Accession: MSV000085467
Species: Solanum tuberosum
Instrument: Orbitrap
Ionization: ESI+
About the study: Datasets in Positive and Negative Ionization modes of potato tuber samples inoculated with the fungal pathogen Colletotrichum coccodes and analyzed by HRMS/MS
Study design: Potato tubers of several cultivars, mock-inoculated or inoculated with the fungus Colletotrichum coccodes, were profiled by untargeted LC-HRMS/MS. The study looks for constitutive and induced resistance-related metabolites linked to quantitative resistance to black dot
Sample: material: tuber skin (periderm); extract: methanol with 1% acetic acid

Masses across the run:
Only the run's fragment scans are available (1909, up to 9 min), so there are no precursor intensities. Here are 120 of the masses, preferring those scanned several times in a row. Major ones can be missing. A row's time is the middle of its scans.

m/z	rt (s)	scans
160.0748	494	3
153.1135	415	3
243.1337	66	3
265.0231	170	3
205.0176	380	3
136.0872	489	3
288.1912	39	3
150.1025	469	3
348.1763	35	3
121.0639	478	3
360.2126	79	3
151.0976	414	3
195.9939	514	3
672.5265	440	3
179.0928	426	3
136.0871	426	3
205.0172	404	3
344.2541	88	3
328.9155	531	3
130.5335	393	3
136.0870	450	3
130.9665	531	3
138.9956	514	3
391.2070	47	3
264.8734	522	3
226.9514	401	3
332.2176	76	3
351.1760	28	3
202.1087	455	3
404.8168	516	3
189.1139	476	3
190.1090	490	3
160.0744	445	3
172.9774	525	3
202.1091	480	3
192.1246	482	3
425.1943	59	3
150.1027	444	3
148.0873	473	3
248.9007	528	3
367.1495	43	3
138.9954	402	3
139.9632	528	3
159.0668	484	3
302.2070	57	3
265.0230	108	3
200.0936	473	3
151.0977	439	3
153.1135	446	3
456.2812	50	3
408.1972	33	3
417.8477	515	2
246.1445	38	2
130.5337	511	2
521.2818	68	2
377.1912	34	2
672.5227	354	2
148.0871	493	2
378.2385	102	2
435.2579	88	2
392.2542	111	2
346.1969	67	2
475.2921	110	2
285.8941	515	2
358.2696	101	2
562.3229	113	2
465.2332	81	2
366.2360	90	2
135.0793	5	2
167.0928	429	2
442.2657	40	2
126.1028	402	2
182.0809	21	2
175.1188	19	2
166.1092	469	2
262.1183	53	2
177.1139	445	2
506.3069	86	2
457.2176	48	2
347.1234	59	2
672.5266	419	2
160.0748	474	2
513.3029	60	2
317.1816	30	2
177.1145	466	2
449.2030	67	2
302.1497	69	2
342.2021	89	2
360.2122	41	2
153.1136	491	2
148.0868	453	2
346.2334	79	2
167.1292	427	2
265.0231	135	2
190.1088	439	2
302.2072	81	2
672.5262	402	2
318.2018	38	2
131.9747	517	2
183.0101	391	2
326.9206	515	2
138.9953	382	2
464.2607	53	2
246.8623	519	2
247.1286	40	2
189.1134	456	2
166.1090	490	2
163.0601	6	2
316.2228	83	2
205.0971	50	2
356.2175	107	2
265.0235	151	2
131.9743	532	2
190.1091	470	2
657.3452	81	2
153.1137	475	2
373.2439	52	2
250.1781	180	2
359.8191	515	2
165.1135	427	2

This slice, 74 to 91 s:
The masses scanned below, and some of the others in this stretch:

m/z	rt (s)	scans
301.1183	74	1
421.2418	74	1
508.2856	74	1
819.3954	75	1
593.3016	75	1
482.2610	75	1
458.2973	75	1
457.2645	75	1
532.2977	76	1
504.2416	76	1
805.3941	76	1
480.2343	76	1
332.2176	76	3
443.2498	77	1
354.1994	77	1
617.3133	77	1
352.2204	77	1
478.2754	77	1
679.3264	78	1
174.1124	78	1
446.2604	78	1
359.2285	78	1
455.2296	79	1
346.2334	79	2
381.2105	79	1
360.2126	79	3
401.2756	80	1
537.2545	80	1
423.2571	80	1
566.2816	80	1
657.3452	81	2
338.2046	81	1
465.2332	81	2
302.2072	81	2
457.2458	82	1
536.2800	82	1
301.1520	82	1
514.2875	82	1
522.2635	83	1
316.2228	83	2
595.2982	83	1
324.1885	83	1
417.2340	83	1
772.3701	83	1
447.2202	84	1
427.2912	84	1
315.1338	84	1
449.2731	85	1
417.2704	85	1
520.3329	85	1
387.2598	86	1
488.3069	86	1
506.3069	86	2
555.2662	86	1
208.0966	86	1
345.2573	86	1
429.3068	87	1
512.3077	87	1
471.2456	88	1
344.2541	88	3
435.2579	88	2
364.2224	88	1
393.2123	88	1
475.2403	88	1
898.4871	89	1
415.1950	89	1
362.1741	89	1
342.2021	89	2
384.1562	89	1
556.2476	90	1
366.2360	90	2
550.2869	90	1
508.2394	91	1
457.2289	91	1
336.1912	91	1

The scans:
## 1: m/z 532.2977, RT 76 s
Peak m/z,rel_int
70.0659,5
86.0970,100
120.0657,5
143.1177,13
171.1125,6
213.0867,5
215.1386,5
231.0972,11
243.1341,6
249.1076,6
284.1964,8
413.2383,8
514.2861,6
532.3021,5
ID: Ion C23H42N5O9+, likely [M+H]+ of C23H41N5O9; structure open.
Peak formulas, by exact mass: 532.3021: precursor | 514.2861: C23H40N5O8+ (loss of H2O) | 413.2383: C19H33N4O6+ (loss of C4H9NO3) | 284.1964: C14H26N3O3+ | 249.1076: C9H17N2O6+ | 243.1341: C11H19N2O4+ | 231.0972: C9H15N2O5+ | 215.1386: C10H19N2O3+ | 213.0867: C9H13N2O4+ | 171.1125: C8H15N2O2+ | 143.1177: C7H15N2O+ | 120.0657: C4H10NO3+ | 86.0970: C5H12N+ | 70.0659: C4H8N+

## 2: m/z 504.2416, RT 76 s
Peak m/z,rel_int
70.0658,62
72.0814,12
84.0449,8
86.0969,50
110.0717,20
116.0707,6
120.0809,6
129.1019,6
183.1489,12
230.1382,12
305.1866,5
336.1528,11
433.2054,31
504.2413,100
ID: Fragments with one fitting formula: 120.0809 C8H10N+, 116.0707 C5H10NO2+, 110.0717 C5H8N3+, 86.0969 C5H12N+, 84.0449 C4H6NO+, 72.0814 C4H10N+. Often a marker: 110.0717 (histidine immonium), 86.0969 (leucine or isoleucine immonium); isomers are possible. Formula: undetermined. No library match.

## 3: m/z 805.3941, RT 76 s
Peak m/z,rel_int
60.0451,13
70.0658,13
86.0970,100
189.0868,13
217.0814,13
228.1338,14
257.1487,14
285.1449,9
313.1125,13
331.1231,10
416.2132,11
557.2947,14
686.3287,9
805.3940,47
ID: Fragments with one fitting formula: 86.0970 C5H12N+, 70.0658 C4H8N+. Often a marker: 86.0970 (leucine or isoleucine immonium); isomers are possible. Formula: undetermined. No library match.

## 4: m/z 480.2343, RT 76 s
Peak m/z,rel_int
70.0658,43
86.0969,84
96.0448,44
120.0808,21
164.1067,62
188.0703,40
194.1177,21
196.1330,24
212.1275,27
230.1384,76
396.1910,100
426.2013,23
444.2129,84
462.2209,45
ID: Ion C23H34N3O8+, likely [M+H]+ of C23H33N3O8; structure open. Likely class: Carboxylic acids and derivatives.
Ranked candidates for C23H33N3O8 [M+H]+: CC(C)CC(NCC(=O)C(O)C(O)C(O)CO)C(=O)NC(Cc1c[nH]c2ccccc12)C(=O)O (in silico): 15% | CCC(C)C(NCC(=O)C(O)C(O)C(O)CO)C(=O)NC(Cc1c[nH]c2ccccc12)C(=O)O (in silico): 4% | none of these: 81%
Peak formulas, by exact mass: 444.2129: C23H30N3O6+ (loss of 2 H2O) | 426.2013: C23H28N3O5+ (loss of 3 H2O) | 396.1910: C22H26N3O4+ | 230.1384: C11H20NO4+ | 212.1275: C11H18NO3+ | 196.1330: C11H18NO2+ | 194.1177: C11H16NO2+ | 188.0703: C11H10NO2+ | 164.1067: C10H14NO+ | 120.0808: C8H10N+ | 96.0448: C5H6NO+ | 86.0969: C5H12N+ | 70.0658: C4H8N+

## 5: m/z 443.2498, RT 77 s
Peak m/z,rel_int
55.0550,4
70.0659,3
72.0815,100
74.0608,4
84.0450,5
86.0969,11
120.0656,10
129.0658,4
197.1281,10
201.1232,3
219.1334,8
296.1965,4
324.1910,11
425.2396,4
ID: Ion C20H35N4O7+, likely [M+H]+ of C20H34N4O7; structure open.
Ranked candidates: CCC(C)C(NC(=O)C1CCC(=O)N1)C(=O)NC(C(=O)NC(C(=O)O)C(C)O)C(C)C as [M+H]+ (in silico): 17% | CCC(C)C(NC(=O)C(N)CCC(=O)O)C(=O)NC(C(=O)NC(C(=O)O)C(C)O)C(C)C as [M+H-H2O]+ (in silico): 3% | none of these: 80%
Peak formulas, by exact mass: 324.1910: C16H26N3O4+ (loss of C4H9NO3) | 296.1965: C15H26N3O3+ (loss of C5H9NO4) | 219.1334: C9H19N2O4+ | 197.1281: C10H17N2O2+ | 120.0656: C4H10NO3+ | 86.0969: C5H12N+ | 84.0450: C4H6NO+ | 72.0815: C4H10N+ | 55.0550: C4H7+

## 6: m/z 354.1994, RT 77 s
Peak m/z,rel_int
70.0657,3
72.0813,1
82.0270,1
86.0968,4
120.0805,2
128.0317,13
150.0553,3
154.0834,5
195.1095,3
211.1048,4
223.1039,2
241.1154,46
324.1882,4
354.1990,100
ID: Ion C15H29N3NaO5+, likely [M+Na]+ of C15H29N3O5; structure open.
Ranked candidates for C15H29N3O5 [M+Na]+: Ile-Ser-Ile, CCC(C)C(N)C(=O)NC(CO)C(=O)NC(C(=O)O)C(C)CC: 12% | none of these: 88%
Peak formulas, by exact mass: 354.1990: precursor | 241.1154: C9H18N2NaO4+ (loss of C6H11NO) | 211.1048: C8H16N2NaO3+ (loss of C7H13NO2) | 195.1095: C8H16N2NaO2+ (loss of C7H13NO3) | 154.0834: C6H13NNaO2+ | 150.0553: C8H8NO2+ | 128.0317: C3H7NNaO3+ | 86.0968: C5H12N+ | 70.0657: C4H8N+

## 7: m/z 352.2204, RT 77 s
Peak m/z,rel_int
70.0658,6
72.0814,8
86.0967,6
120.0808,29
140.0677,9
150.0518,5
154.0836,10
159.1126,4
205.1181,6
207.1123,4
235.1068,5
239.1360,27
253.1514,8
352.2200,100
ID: Ion C16H31N3NaO4+, likely [M+Na]+ of C16H31N3O4; structure open.
Peak formulas, by exact mass: 352.2200: precursor | 253.1514: C11H22N2NaO3+ (loss of C5H9NO) | 239.1360: C10H20N2NaO3+ (loss of C6H11NO) | 205.1181: C8H17N2O4+ (loss of C8H14NNa) | 159.1126: C7H15N2O2+ (loss of C9H16NNaO2) | 154.0836: C6H13NNaO2+ (loss of C10H18N2O2) | 140.0677: C5H11NNaO2+ | 120.0808: C8H10N+ | 86.0967: C5H12N+ | 72.0814: C4H10N+ | 70.0658: C4H8N+

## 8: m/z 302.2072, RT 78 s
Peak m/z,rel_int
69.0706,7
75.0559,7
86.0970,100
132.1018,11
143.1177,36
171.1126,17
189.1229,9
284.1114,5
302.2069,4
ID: Ion C14H28N3O4+, likely [M+H]+ of C14H27N3O4; structure open.
Ranked candidates for C14H27N3O4 [M+H]+: CC(C)CC(N)C(=O)NCC(=O)NC(CC(C)C)C(=O)O: 13% | Leu-Gly-Ile, CCC(C)C(NC(=O)CNC(=O)C(N)CC(C)C)C(=O)O: 8% | Ile-Gly-Leu, CCC(C)C(N)C(=O)NCC(=O)NC(CC(C)C)C(=O)O: 7% | Ile-Gly-Ile, CCC(C)C(N)C(=O)NCC(=O)NC(C(=O)O)C(C)CC: 5% | none of these: 67%
Peak formulas, by exact mass: 302.2069: precursor | 189.1229: C8H17N2O3+ (loss of C6H11NO) | 171.1126: C8H15N2O2+ (loss of C6H13NO2) | 143.1177: C7H15N2O+ (loss of C7H13NO3) | 132.1018: C6H14NO2+ (loss of C8H14N2O2) | 86.0970: C5H12N+ | 75.0559: C2H7N2O+ | 69.0706: C5H9+

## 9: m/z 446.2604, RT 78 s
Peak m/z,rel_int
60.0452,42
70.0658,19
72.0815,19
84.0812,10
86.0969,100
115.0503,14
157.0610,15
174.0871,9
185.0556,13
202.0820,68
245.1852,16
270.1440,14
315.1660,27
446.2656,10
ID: Ion C19H36N5O7+, likely [M+H]+ of C19H35N5O7; structure open.
Peak formulas, by exact mass: 446.2656: precursor | 315.1660: C13H23N4O5+ (loss of C6H13NO2) | 270.1440: C12H20N3O4+ (loss of C7H16N2O3) | 245.1852: C12H25N2O3+ | 202.0820: C7H12N3O4+ | 185.0556: C7H9N2O4+ | 174.0871: C6H12N3O3+ | 157.0610: C6H9N2O3+ | 115.0503: C4H7N2O2+ | 86.0969: C5H12N+ | 84.0812: C5H10N+ | 72.0815: C4H10N+ | 70.0658: C4H8N+ | 60.0452: C2H6NO+

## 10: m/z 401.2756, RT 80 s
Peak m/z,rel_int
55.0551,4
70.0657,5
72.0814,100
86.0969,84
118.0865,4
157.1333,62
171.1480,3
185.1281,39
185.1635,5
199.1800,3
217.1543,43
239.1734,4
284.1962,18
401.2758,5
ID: Ion C19H37N4O5+, likely [M+H]+ of C19H36N4O5; structure open. Likely class: Polypeptides.
Ranked candidates for C19H36N4O5 [M+H]+: CCC(C)C(NC(=O)C(C)N)C(=O)NC(C(=O)NC(C(=O)O)C(C)C)C(C)C: 29% | CC(C)CC(NC(=O)C(C)N)C(=O)NC(C(=O)NC(C(=O)O)C(C)C)C(C)C (in silico): 3% | none of these: 68%
Peak formulas, by exact mass: 401.2758: precursor | 284.1962: C14H26N3O3+ (loss of C5H11NO2) | 217.1543: C10H21N2O3+ (loss of C9H16N2O2) | 185.1281: C9H17N2O2+ | 157.1333: C8H17N2O+ | 86.0969: C5H12N+ | 72.0814: C4H10N+ | 70.0657: C4H8N+ | 55.0551: C4H7+

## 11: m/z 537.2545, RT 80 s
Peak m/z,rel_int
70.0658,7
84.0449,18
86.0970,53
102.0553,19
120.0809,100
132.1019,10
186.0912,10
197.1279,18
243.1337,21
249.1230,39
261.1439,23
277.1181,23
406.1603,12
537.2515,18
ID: Ion C25H37N4O9+, likely [M+H]+ of C25H36N4O9; structure open. Likely class: Polypeptides.
Ranked candidates for C25H36N4O9 [M+H]+: CCC(C)C(NC(=O)C(CCC(=O)O)NC(=O)C(CCC(=O)O)NC(=O)C(N)Cc1ccccc1)C(=O)O: 11% | CC(C)CC(NC(=O)C(CCC(=O)O)NC(=O)C(Cc1ccccc1)NC(=O)C(N)CCC(=O)O)C(=O)O (in silico): 5% | CCC(C)C(NC(=O)C(CCC(=O)O)NC(=O)C(Cc1ccccc1)NC(=O)C(N)CCC(=O)O)C(=O)O (in silico): 3% | CC(C)CC(NC(=O)C(CCC(=O)O)NC(=O)C(CCC(=O)O)NC(=O)C(N)Cc1ccccc1)C(=O)O (in silico): 3% | none of these: 78%
Peak formulas, by exact mass: 537.2515: precursor | 406.1603: C19H24N3O7+ (loss of C6H13NO2) | 277.1181: C14H17N2O4+ | 261.1439: C11H21N2O5+ | 249.1230: C13H17N2O3+ | 243.1337: C11H19N2O4+ | 197.1279: C10H17N2O2+ | 186.0912: C12H12NO+ | 132.1019: C6H14NO2+ | 120.0809: C8H10N+ | 102.0553: C4H8NO2+ | 86.0970: C5H12N+ | 84.0449: C4H6NO+ | 70.0658: C4H8N+

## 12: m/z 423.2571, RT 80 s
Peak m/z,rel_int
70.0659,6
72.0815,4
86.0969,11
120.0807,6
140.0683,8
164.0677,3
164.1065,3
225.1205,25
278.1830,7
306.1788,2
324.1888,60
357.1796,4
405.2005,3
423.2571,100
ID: Appears at about the same time as scan 10, and together they fit one molecule, C19H36N4O5, as [M+H]+ there and [M+Na]+ here. The ion is then C19H36N4NaO5+.
Peak formulas, by exact mass: 423.2571: precursor | 324.1888: C14H27N3NaO4+ (loss of C5H9NO) | 306.1788: C14H25N3NaO3+ (loss of C5H11NO2) | 278.1830: C13H25N3NaO2+ (loss of C6H11NO3) | 225.1205: C9H18N2NaO3+ (loss of C10H18N2O2) | 164.1065: C10H14NO+ | 164.0677: C7H11NNaO2+ | 140.0683: C5H11NNaO2+ | 120.0807: C8H10N+ | 86.0969: C5H12N+ | 72.0815: C4H10N+ | 70.0659: C4H8N+

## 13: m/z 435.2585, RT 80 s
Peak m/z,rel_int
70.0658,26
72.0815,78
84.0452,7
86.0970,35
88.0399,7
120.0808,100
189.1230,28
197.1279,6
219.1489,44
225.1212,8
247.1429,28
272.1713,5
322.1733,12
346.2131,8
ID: Ion C22H35N4O5+, likely [M+H]+ of C22H34N4O5; structure open. Likely class: Polypeptides.
Peak formulas, by exact mass: 346.2131: C19H28N3O3+ (loss of C3H7NO2) | 219.1489: C13H19N2O+ | 197.1279: C10H17N2O2+ | 189.1230: C8H17N2O3+ | 120.0808: C8H10N+ | 88.0399: C3H6NO2+ | 86.0970: C5H12N+ | 84.0452: C4H6NO+ | 72.0815: C4H10N+ | 70.0658: C4H8N+

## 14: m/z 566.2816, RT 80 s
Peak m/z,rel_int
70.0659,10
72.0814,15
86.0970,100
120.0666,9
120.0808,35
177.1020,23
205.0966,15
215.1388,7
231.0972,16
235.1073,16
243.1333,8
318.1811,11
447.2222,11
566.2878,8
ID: Tentative composition C26H40N5O9+.
Peak formulas, by exact mass: 566.2878: precursor | 447.2222: C19H33N3O9+• | 318.1811: C17H24N3O3+ | 243.1333: C11H19N2O4+ | 235.1073: C12H15N2O3+ | 231.0972: C9H15N2O5+ | 215.1388: C10H19N2O3+ | 205.0966: C11H13N2O2+ | 177.1020: C10H13N2O+ | 120.0808: C8H10N+ | 120.0666: C4H10NO3+ | 86.0970: C5H12N+ | 72.0814: C4H10N+ | 70.0659: C4H8N+

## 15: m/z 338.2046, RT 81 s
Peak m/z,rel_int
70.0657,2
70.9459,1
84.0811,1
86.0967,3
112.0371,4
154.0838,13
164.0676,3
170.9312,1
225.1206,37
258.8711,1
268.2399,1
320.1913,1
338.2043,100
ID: Ion C15H29N3NaO4+, likely [M+Na]+ of C15H29N3O4; structure open.
Peak formulas, by exact mass: 338.2043: precursor | 225.1206: C9H18N2NaO3+ (loss of C6H11NO) | 154.0838: C6H13NNaO2+ (loss of C9H16N2O2) | 112.0371: C3H7NNaO2+ | 86.0967: C5H12N+ | 70.0657: C4H8N+

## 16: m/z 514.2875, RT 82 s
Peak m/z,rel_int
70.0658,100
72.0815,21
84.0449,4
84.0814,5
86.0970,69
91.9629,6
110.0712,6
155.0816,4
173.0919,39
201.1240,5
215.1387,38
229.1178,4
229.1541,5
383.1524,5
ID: Tentative composition C23H40N5O8+.
Peak formulas, by exact mass: 229.1541: C11H21N2O3+ | 229.1178: C10H17N2O4+ | 215.1387: C10H19N2O3+ | 201.1240: C9H17N2O3+ | 173.0919: C7H13N2O3+ | 155.0816: C7H11N2O2+ | 110.0712: C5H8N3+ | 86.0970: C5H12N+ | 84.0814: C5H10N+ | 84.0449: C4H6NO+ | 72.0815: C4H10N+ | 70.0658: C4H8N+

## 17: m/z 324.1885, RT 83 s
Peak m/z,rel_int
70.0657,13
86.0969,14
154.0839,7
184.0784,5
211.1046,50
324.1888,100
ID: Elutes with scan 8, and the two masses fit one molecule, C14H27N3O4, as [M+H]+ there and [M+Na]+ here. That would make the ion C14H27N3NaO4+.
Peak formulas, by exact mass: 324.1888: precursor | 211.1046: C8H16N2NaO3+ (loss of C6H11NO) | 154.0839: C6H13NNaO2+ (loss of C8H14N2O2) | 86.0969: C5H12N+ | 70.0657: C4H8N+

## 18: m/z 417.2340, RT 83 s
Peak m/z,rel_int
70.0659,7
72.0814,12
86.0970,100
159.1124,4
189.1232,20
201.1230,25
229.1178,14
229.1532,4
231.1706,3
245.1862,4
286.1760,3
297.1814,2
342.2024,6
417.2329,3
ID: Ion C18H33N4O7+, likely [M+H]+ of C18H32N4O7; structure open. Likely class: Polypeptides.
Peak formulas, by exact mass: 417.2329: precursor | 342.2024: C16H28N3O5+ (loss of C2H5NO2) | 229.1178: C10H17N2O4+ (loss of C8H16N2O3) | 201.1230: C9H17N2O3+ | 189.1232: C8H17N2O3+ | 159.1124: C7H15N2O2+ | 86.0970: C5H12N+ | 72.0814: C4H10N+ | 70.0659: C4H8N+

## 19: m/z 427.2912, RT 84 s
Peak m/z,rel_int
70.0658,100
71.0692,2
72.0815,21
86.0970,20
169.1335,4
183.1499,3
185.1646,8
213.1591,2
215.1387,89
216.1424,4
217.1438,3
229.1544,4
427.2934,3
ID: Ion C21H39N4O5+, likely [M+H]+ of C21H38N4O5; structure open. Likely class: Polypeptides.
Ranked candidates for C21H38N4O5 [M+H]+: CC(C)CC(NC(=O)C(N)C(C)C)C(=O)N1CCCC1C(=O)NC(C(=O)O)C(C)C: 15% | CCC(C)C(NC(=O)C(N)C(C)C)C(=O)N1CCCC1C(=O)NC(C(=O)O)C(C)C (in silico): 7% | none of these: 78%
Peak formulas, by exact mass: 427.2934: precursor | 229.1544: C11H21N2O3+ (loss of C10H18N2O2) | 215.1387: C10H19N2O3+ | 185.1646: C10H21N2O+ | 169.1335: C9H17N2O+ | 86.0970: C5H12N+ | 72.0815: C4H10N+ | 70.0658: C4H8N+

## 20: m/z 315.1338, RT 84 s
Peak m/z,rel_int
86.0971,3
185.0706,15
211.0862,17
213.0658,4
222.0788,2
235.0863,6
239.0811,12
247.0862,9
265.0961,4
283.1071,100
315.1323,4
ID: Ion C17H19N2O4+, likely [M+H]+ of C17H18N2O4; structure open. Likely class: Harmala alkaloids.
Ranked candidates for C17H18N2O4 [M+H]+: COC(CC(=O)c1nccc2c1[nH]c1ccccc12)C(O)CO (in silico): 18% | none of these: 82%
Peak formulas, by exact mass: 315.1323: precursor | 283.1071: C16H15N2O3+ (loss of CH4O) | 247.0862: C16H11N2O+ | 239.0811: C14H11N2O2+ (loss of C3H8O2) | 235.0863: C15H11N2O+ | 213.0658: C12H9N2O2+ (loss of C5H10O2) | 211.0862: C13H11N2O+ (loss of C4H8O3) | 185.0706: C11H9N2O+ (loss of C6H10O3)

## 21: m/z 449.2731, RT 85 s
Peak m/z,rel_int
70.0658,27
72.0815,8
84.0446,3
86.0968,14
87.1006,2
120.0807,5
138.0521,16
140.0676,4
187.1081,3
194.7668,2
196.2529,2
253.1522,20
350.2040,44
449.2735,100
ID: Comes out with scan 19, and the two masses fit one molecule, C21H38N4O5, as [M+H]+ there and [M+Na]+ here. That would make the ion C21H38N4NaO5+.
Peak formulas, by exact mass: 449.2735: precursor | 350.2040: C16H29N3NaO4+ (loss of C5H9NO) | 253.1522: C11H22N2NaO3+ (loss of C10H16N2O2) | 187.1081: C8H15N2O3+ | 138.0521: C5H9NNaO2+ | 120.0807: C8H10N+ | 86.0968: C5H12N+ | 84.0446: C4H6NO+ | 72.0815: C4H10N+ | 70.0658: C4H8N+

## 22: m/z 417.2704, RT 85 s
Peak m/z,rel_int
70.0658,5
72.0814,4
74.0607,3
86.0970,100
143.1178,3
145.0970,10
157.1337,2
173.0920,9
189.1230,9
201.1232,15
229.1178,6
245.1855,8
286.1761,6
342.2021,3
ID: Ion C19H37N4O6+, likely [M+H]+ of C19H36N4O6; structure open.
Peak formulas, by exact mass: 286.1761: C13H24N3O4+ (loss of C6H13NO2) | 245.1855: C12H25N2O3+ (loss of C7H12N2O3) | 229.1178: C10H17N2O4+ (loss of C9H20N2O2) | 201.1232: C9H17N2O3+ | 189.1230: C8H17N2O3+ | 173.0920: C7H13N2O3+ | 145.0970: C6H13N2O2+ | 86.0970: C5H12N+ | 72.0814: C4H10N+ | 70.0658: C4H8N+

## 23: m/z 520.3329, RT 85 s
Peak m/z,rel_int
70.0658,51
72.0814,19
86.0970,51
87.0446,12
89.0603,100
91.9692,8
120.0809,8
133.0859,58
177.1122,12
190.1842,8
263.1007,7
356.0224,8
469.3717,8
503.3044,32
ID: Tentative composition C22H50NO12+. Likely class: Organooxygen compounds.
Peak formulas, by exact mass: 177.1122: C8H17O4+ | 133.0859: C6H13O3+ | 89.0603: C4H9O2+ | 87.0446: C4H7O2+

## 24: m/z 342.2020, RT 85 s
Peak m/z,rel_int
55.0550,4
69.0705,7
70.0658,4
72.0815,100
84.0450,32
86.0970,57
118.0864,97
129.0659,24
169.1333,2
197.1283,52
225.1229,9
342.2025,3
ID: Composition C16H28N3O5+; not identified further.
Peak formulas, by exact mass: 342.2025: precursor | 225.1229: C11H17N2O3+ (loss of C5H11NO2) | 197.1283: C10H17N2O2+ (loss of C6H11NO3) | 129.0659: C5H9N2O2+ | 118.0864: C5H12NO2+ | 86.0970: C5H12N+ | 84.0450: C4H6NO+ | 72.0815: C4H10N+ | 70.0658: C4H8N+ | 69.0705: C5H9+ | 55.0550: C4H7+

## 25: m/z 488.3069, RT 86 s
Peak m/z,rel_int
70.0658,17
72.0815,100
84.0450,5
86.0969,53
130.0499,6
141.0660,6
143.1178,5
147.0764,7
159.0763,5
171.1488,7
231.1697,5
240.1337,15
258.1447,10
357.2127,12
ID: Ion C22H42N5O7+, likely [M+H]+ of C22H41N5O7; structure open.
Peak formulas, by exact mass: 357.2127: C16H29N4O5+ (loss of C6H13NO2) | 258.1447: C11H20N3O4+ | 240.1337: C11H18N3O3+ | 231.1697: C11H23N2O3+ | 171.1488: C9H19N2O+ | 159.0763: C6H11N2O3+ | 147.0764: C5H11N2O3+ | 143.1178: C7H15N2O+ | 141.0660: C6H9N2O2+ | 130.0499: C5H8NO3+ | 86.0969: C5H12N+ | 84.0450: C4H6NO+ | 72.0815: C4H10N+ | 70.0658: C4H8N+

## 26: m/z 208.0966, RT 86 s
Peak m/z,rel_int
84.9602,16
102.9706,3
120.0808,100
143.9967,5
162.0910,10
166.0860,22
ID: Neutral formula C11H13NO3 ([M+H]+); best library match N-acetylphenylalanine, SMILES CC(=O)NC(Cc1ccccc1)C(=O)O. Class: Organic acids and derivatives > Carboxylic acids and derivatives.
Peak formulas, by exact mass: 166.0860: C9H12NO2+ (loss of C2H2O) | 162.0910: C10H12NO+ (loss of CH2O2) | 120.0808: C8H10N+ phenylalanine immonium

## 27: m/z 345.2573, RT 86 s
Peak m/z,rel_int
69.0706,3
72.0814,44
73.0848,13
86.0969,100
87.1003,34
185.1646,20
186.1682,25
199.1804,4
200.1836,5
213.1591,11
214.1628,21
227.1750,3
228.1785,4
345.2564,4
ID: [M+H]+ of C17H33N3O4; a weak lead is Val-Leu-Ile, CCC(C)C(NC(=O)C(CC(C)C)NC(=O)C(N)C(C)C)C(=O)O or something close to it. Likely class: Polypeptides. The selected precursor is its M+1 isotope peak.

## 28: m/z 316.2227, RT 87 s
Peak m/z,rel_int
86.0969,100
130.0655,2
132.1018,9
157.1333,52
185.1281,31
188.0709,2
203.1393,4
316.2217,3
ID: Comes out with scan 15, and together they fit one molecule, C15H29N3O4, as [M+Na]+ there and [M+H]+ here. So this ion is probably C15H30N3O4+.
Ranked candidates for C15H29N3O4 [M+H]+: Leu-Ala-Leu, CC(C)CC(N)C(=O)NC(C)C(=O)NC(CC(C)C)C(=O)O: 13% | none of these: 87%
Peak formulas, by exact mass: 316.2217: precursor | 203.1393: C9H19N2O3+ (loss of C6H11NO) | 185.1281: C9H17N2O2+ (loss of C6H13NO2) | 157.1333: C8H17N2O+ (loss of C7H13NO3) | 132.1018: C6H14NO2+ (loss of C9H16N2O2) | 86.0969: C5H12N+

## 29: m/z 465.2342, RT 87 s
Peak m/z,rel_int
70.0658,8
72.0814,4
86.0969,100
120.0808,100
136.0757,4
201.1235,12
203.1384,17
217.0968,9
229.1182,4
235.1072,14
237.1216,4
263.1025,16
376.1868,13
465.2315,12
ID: Appears at about the same time as scan 5, and together they fit one molecule, C20H34N4O7, as [M+H]+ there and [M+Na]+ here. Without that clue: Ion C22H33N4O7+, likely [M+H]+ of C22H32N4O7; structure open. Likely class: Polypeptides.
Ranked candidates for C22H32N4O7 [M+H]+: CC(C)CC(NC(=O)C(CC(=O)O)NC(=O)C(N)Cc1ccccc1)C(=O)NC(C)C(=O)O (in silico): 16% | CCC(C)C(NC(=O)C(CC(=O)O)NC(=O)C(N)Cc1ccccc1)C(=O)NC(C)C(=O)O (in silico): 4% | none of these: 80%
Peak formulas, by exact mass: 465.2315: precursor | 376.1868: C19H26N3O5+ (loss of C3H7NO2) | 263.1025: C13H15N2O4+ | 235.1072: C12H15N2O3+ | 229.1182: C10H17N2O4+ | 217.0968: C12H13N2O2+ | 203.1384: C9H19N2O3+ | 201.1235: C9H17N2O3+ | 120.0808: C8H10N+ | 86.0969: C5H12N+ | 72.0814: C4H10N+ | 70.0658: C4H8N+

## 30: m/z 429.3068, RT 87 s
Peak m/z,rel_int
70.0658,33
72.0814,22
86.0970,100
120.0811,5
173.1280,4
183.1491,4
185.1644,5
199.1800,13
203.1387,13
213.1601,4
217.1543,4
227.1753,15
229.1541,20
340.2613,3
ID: Ion C21H41N4O5+, likely [M+H]+ of C21H40N4O5; structure open.
Peak formulas, by exact mass: 229.1541: C11H21N2O3+ | 227.1753: C12H23N2O2+ | 217.1543: C10H21N2O3+ | 213.1601: C11H21N2O2+ | 203.1387: C9H19N2O3+ | 199.1800: C11H23N2O+ | 185.1644: C10H21N2O+ | 120.0811: C8H10N+ | 86.0970: C5H12N+ | 72.0814: C4H10N+ | 70.0658: C4H8N+

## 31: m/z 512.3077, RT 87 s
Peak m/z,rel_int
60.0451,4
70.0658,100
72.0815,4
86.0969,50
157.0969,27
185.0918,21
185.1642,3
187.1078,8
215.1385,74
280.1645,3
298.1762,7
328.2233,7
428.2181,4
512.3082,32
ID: Ion C24H42N5O7+, likely [M+H]+ of C24H41N5O7; structure open. Likely class: Polypeptides.
Peak formulas, by exact mass: 512.3082: precursor | 328.2233: C16H30N3O4+ (loss of C8H12N2O3) | 298.1762: C14H24N3O4+ | 215.1385: C10H19N2O3+ | 187.1078: C8H15N2O3+ | 185.0918: C8H13N2O3+ | 157.0969: C7H13N2O2+ | 86.0969: C5H12N+ | 72.0815: C4H10N+ | 70.0658: C4H8N+

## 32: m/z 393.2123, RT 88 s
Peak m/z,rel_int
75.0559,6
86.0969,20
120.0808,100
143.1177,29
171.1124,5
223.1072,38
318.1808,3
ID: Ion C19H29N4O5+, likely [M+H]+ of C19H28N4O5; structure open. Likely class: Polypeptides.
Peak formulas, by exact mass: 223.1072: C11H15N2O3+ (loss of C8H14N2O2) | 171.1124: C8H15N2O2+ | 143.1177: C7H15N2O+ | 120.0808: C8H10N+ | 86.0969: C5H12N+ | 75.0559: C2H7N2O+

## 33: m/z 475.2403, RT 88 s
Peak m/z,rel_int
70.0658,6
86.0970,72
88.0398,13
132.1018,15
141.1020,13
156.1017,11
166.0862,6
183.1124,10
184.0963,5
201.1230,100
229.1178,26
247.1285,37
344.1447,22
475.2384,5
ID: Ion C20H35N4O9+, likely [M+H]+ of C20H34N4O9; structure open. Likely class: Polypeptides.
Peak formulas, by exact mass: 475.2384: precursor | 344.1447: C14H22N3O7+ (loss of C6H13NO2) | 247.1285: C10H19N2O5+ | 229.1178: C10H17N2O4+ | 201.1230: C9H17N2O3+ | 184.0963: C9H14NO3+ | 183.1124: C9H15N2O2+ | 166.0862: C9H12NO2+ | 156.1017: C8H14NO2+ | 141.1020: C7H13N2O+ | 132.1018: C6H14NO2+ | 88.0398: C3H6NO2+ | 86.0970: C5H12N+ | 70.0658: C4H8N+

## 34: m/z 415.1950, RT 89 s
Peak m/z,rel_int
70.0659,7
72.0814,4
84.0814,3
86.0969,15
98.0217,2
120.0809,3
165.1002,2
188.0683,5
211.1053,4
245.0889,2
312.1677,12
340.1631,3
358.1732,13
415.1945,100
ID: Elutes with scan 32, and the two masses fit one molecule, C19H28N4O5, as [M+H]+ there and [M+Na]+ here. That would make the ion C19H28N4NaO5+.
Peak formulas, by exact mass: 415.1945: precursor | 358.1732: C17H25N3NaO4+ (loss of C2H3NO) | 340.1631: C17H23N3NaO3+ (loss of C2H5NO2) | 312.1677: C16H23N3NaO2+ (loss of C3H5NO3) | 211.1053: C8H16N2NaO3+ | 188.0683: C9H11NNaO2+ | 165.1002: C7H14N2NaO+ | 120.0809: C8H10N+ | 98.0217: C2H5NNaO2+ | 86.0969: C5H12N+ | 84.0814: C5H10N+ | 72.0814: C4H10N+ | 70.0659: C4H8N+

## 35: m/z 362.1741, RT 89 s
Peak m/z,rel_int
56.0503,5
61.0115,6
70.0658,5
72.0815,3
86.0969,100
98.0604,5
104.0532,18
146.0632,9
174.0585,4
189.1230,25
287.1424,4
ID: Ion C15H28N3O5S+, likely [M+H]+ of C15H27N3O5S; structure open. Likely class: Carboxylic acids and derivatives.
Ranked candidates for C15H27N3O5S [M+H]+: CSCCC(NC(C)=O)C(=O)NC(CC(C)C)C(=O)NCC(=O)O (in silico): 18% | none of these: 82%
Peak formulas, by exact mass: 189.1230: C8H17N2O3+ (loss of C7H11NO2S) | 146.0632: C6H12NOS+ | 104.0532: C4H10NS+ | 98.0604: C5H8NO+ | 86.0969: C5H12N+ | 70.0658: C4H8N+ | 61.0115: C2H5S+ | 56.0503: C3H6N+

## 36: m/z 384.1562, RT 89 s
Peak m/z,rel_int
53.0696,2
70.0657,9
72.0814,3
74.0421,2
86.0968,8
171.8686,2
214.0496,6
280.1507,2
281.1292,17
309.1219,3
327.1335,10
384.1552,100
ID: Appears at about the same time as scan 35, and together they fit one molecule, C15H27N3O5S, as [M+H]+ there and [M+Na]+ here. The ion is then C15H27N3NaO5S+.
Peak formulas, by exact mass: 384.1552: precursor | 281.1292: C12H22N2NaO2S+ (loss of C3H5NO3) | 214.0496: C4H12N3O5S+ (loss of C11H15Na) | 86.0968: C5H12N+ | 72.0814: C4H10N+ | 70.0657: C4H8N+

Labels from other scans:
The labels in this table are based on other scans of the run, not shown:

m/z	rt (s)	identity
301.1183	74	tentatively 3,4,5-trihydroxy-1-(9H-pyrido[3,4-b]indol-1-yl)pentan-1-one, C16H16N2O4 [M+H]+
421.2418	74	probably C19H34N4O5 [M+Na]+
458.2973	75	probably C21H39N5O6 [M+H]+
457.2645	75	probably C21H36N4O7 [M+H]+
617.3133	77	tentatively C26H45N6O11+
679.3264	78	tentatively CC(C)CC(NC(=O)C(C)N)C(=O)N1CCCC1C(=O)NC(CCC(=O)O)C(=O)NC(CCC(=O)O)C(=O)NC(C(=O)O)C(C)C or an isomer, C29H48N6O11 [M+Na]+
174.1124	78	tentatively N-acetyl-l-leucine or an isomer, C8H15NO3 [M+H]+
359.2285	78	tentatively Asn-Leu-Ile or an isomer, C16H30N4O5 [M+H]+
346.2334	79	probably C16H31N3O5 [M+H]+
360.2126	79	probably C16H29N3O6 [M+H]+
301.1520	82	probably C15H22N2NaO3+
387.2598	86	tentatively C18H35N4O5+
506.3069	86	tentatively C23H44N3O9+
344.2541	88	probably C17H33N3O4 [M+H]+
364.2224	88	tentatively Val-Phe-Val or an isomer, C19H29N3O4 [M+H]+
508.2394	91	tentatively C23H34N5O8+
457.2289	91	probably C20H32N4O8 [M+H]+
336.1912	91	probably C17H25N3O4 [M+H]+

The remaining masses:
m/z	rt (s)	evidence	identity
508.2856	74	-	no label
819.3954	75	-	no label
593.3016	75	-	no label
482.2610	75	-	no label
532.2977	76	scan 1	probably C23H41N5O9 [M+H]+
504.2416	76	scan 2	no label
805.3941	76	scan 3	no label
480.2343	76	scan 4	probably C23H33N3O8 [M+H]+
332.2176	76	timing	probably [M+H]+ of the molecule that gives 354.1994 (C15H29N3O5)
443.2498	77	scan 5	probably C20H34N4O7 [M+H]+
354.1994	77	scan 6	probably C15H29N3O5 [M+Na]+
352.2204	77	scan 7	probably C16H31N3O4 [M+Na]+
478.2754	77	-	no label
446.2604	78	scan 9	probably C19H35N5O7 [M+H]+
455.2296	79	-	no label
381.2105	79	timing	probably [M+Na]+ of the molecule that gives 359.2285 (tentatively Asn-Leu-Ile or an isomer)
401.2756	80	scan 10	probably C19H36N4O5 [M+H]+
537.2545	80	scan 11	probably C25H36N4O9 [M+H]+
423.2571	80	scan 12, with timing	probably [M+Na]+ of the molecule that gives 401.2756 (C19H36N4O5)
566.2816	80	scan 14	tentatively C26H40N5O9+
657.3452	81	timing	probably [M+H]+ of the molecule that gives 679.3264 (C29H48N6O11)
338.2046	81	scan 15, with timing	probably [M+Na]+ of the molecule that gives 316.2228 (C15H29N3O4)
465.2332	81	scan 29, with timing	probably C22H32N4O7 [M+H]+, though it may just be [M+Na]+ of the molecule that gives 443.2498 (C20H34N4O7)
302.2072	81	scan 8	probably C14H27N3O4 [M+H]+
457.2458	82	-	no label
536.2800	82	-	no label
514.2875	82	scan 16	tentatively C23H40N5O8+
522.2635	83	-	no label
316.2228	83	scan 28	probably C15H29N3O4 [M+H]+
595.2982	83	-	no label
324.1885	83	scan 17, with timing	probably [M+Na]+ of the molecule that gives 302.2072 (C14H27N3O4)
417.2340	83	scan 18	probably C18H32N4O7 [M+H]+
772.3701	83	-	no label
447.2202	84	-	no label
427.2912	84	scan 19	probably C21H38N4O5 [M+H]+
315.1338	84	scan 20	probably C17H18N2O4 [M+H]+
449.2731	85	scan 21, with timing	probably [M+Na]+ of the molecule that gives 427.2912 (C21H38N4O5)
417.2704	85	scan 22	probably C19H36N4O6 [M+H]+
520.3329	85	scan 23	tentatively C22H50NO12+
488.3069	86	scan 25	probably C22H41N5O7 [M+H]+
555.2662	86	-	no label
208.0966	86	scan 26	putatively N-acetylphenylalanine, C11H13NO3 [M+H]+
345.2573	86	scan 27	perhaps an isotope peak of C17H34N3O4+
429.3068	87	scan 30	probably C21H40N4O5 [M+H]+
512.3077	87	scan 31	probably C24H41N5O7 [M+H]+
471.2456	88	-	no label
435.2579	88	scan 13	probably C22H34N4O5 [M+H]+
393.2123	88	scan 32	probably C19H28N4O5 [M+H]+
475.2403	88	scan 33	probably C20H34N4O9 [M+H]+
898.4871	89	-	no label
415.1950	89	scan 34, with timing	probably [M+Na]+ of the molecule that gives 393.2123 (C19H28N4O5)
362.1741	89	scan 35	probably C15H27N3O5S [M+H]+
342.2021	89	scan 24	C16H28N3O5+
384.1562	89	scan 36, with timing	probably [M+Na]+ of the molecule that gives 362.1741 (C15H27N3O5S)
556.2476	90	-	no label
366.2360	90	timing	probably [M+Na]+ of the molecule that gives 344.2541 (C17H33N3O4)
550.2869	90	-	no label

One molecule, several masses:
- At 77 s, 2 masses probably come from one molecule, C15H29N3O5: 354.1994 [M+Na]+ and 332.2176 [M+H]+.
- At 78 s, 2 masses probably come from one molecule, tentatively CC(C)CC(NC(=O)C(C)N)C(=O)N1CCCC1C(=O)NC(CCC(=O)O)C(=O)NC(CCC(=O)O)C(=O)NC(C(=O)O)C(C)C or an isomer (C29H48N6O11): 679.3264 [M+Na]+ and 657.3452 [M+H]+.
- At 78 s, 2 masses probably come from one molecule, tentatively Asn-Leu-Ile or an isomer (C16H30N4O5): 359.2285 [M+H]+ and 381.2105 [M+Na]+.
- At 80 s, 2 masses probably come from one molecule, C19H36N4O5: 401.2756 [M+H]+ and 423.2571 [M+Na]+.
- At 81 s, 2 masses probably come from one molecule, C14H27N3O4: 302.2072 [M+H]+ and 324.1885 [M+Na]+.
- At 83 s, 2 masses probably come from one molecule, C15H29N3O4: 316.2228 [M+H]+ and 338.2046 [M+Na]+.
- At 84 s, 2 masses probably come from one molecule, C21H38N4O5: 427.2912 [M+H]+ and 449.2731 [M+Na]+.
- At 88 s, 2 masses probably come from one molecule, C17H33N3O4: 344.2541 [M+H]+ and 366.2360 [M+Na]+.
- At 88 s, 2 masses probably come from one molecule, C19H28N4O5: 393.2123 [M+H]+ and 415.1950 [M+Na]+.
- At 89 s, 2 masses probably come from one molecule, C15H27N3O5S: 362.1741 [M+H]+ and 384.1562 [M+Na]+.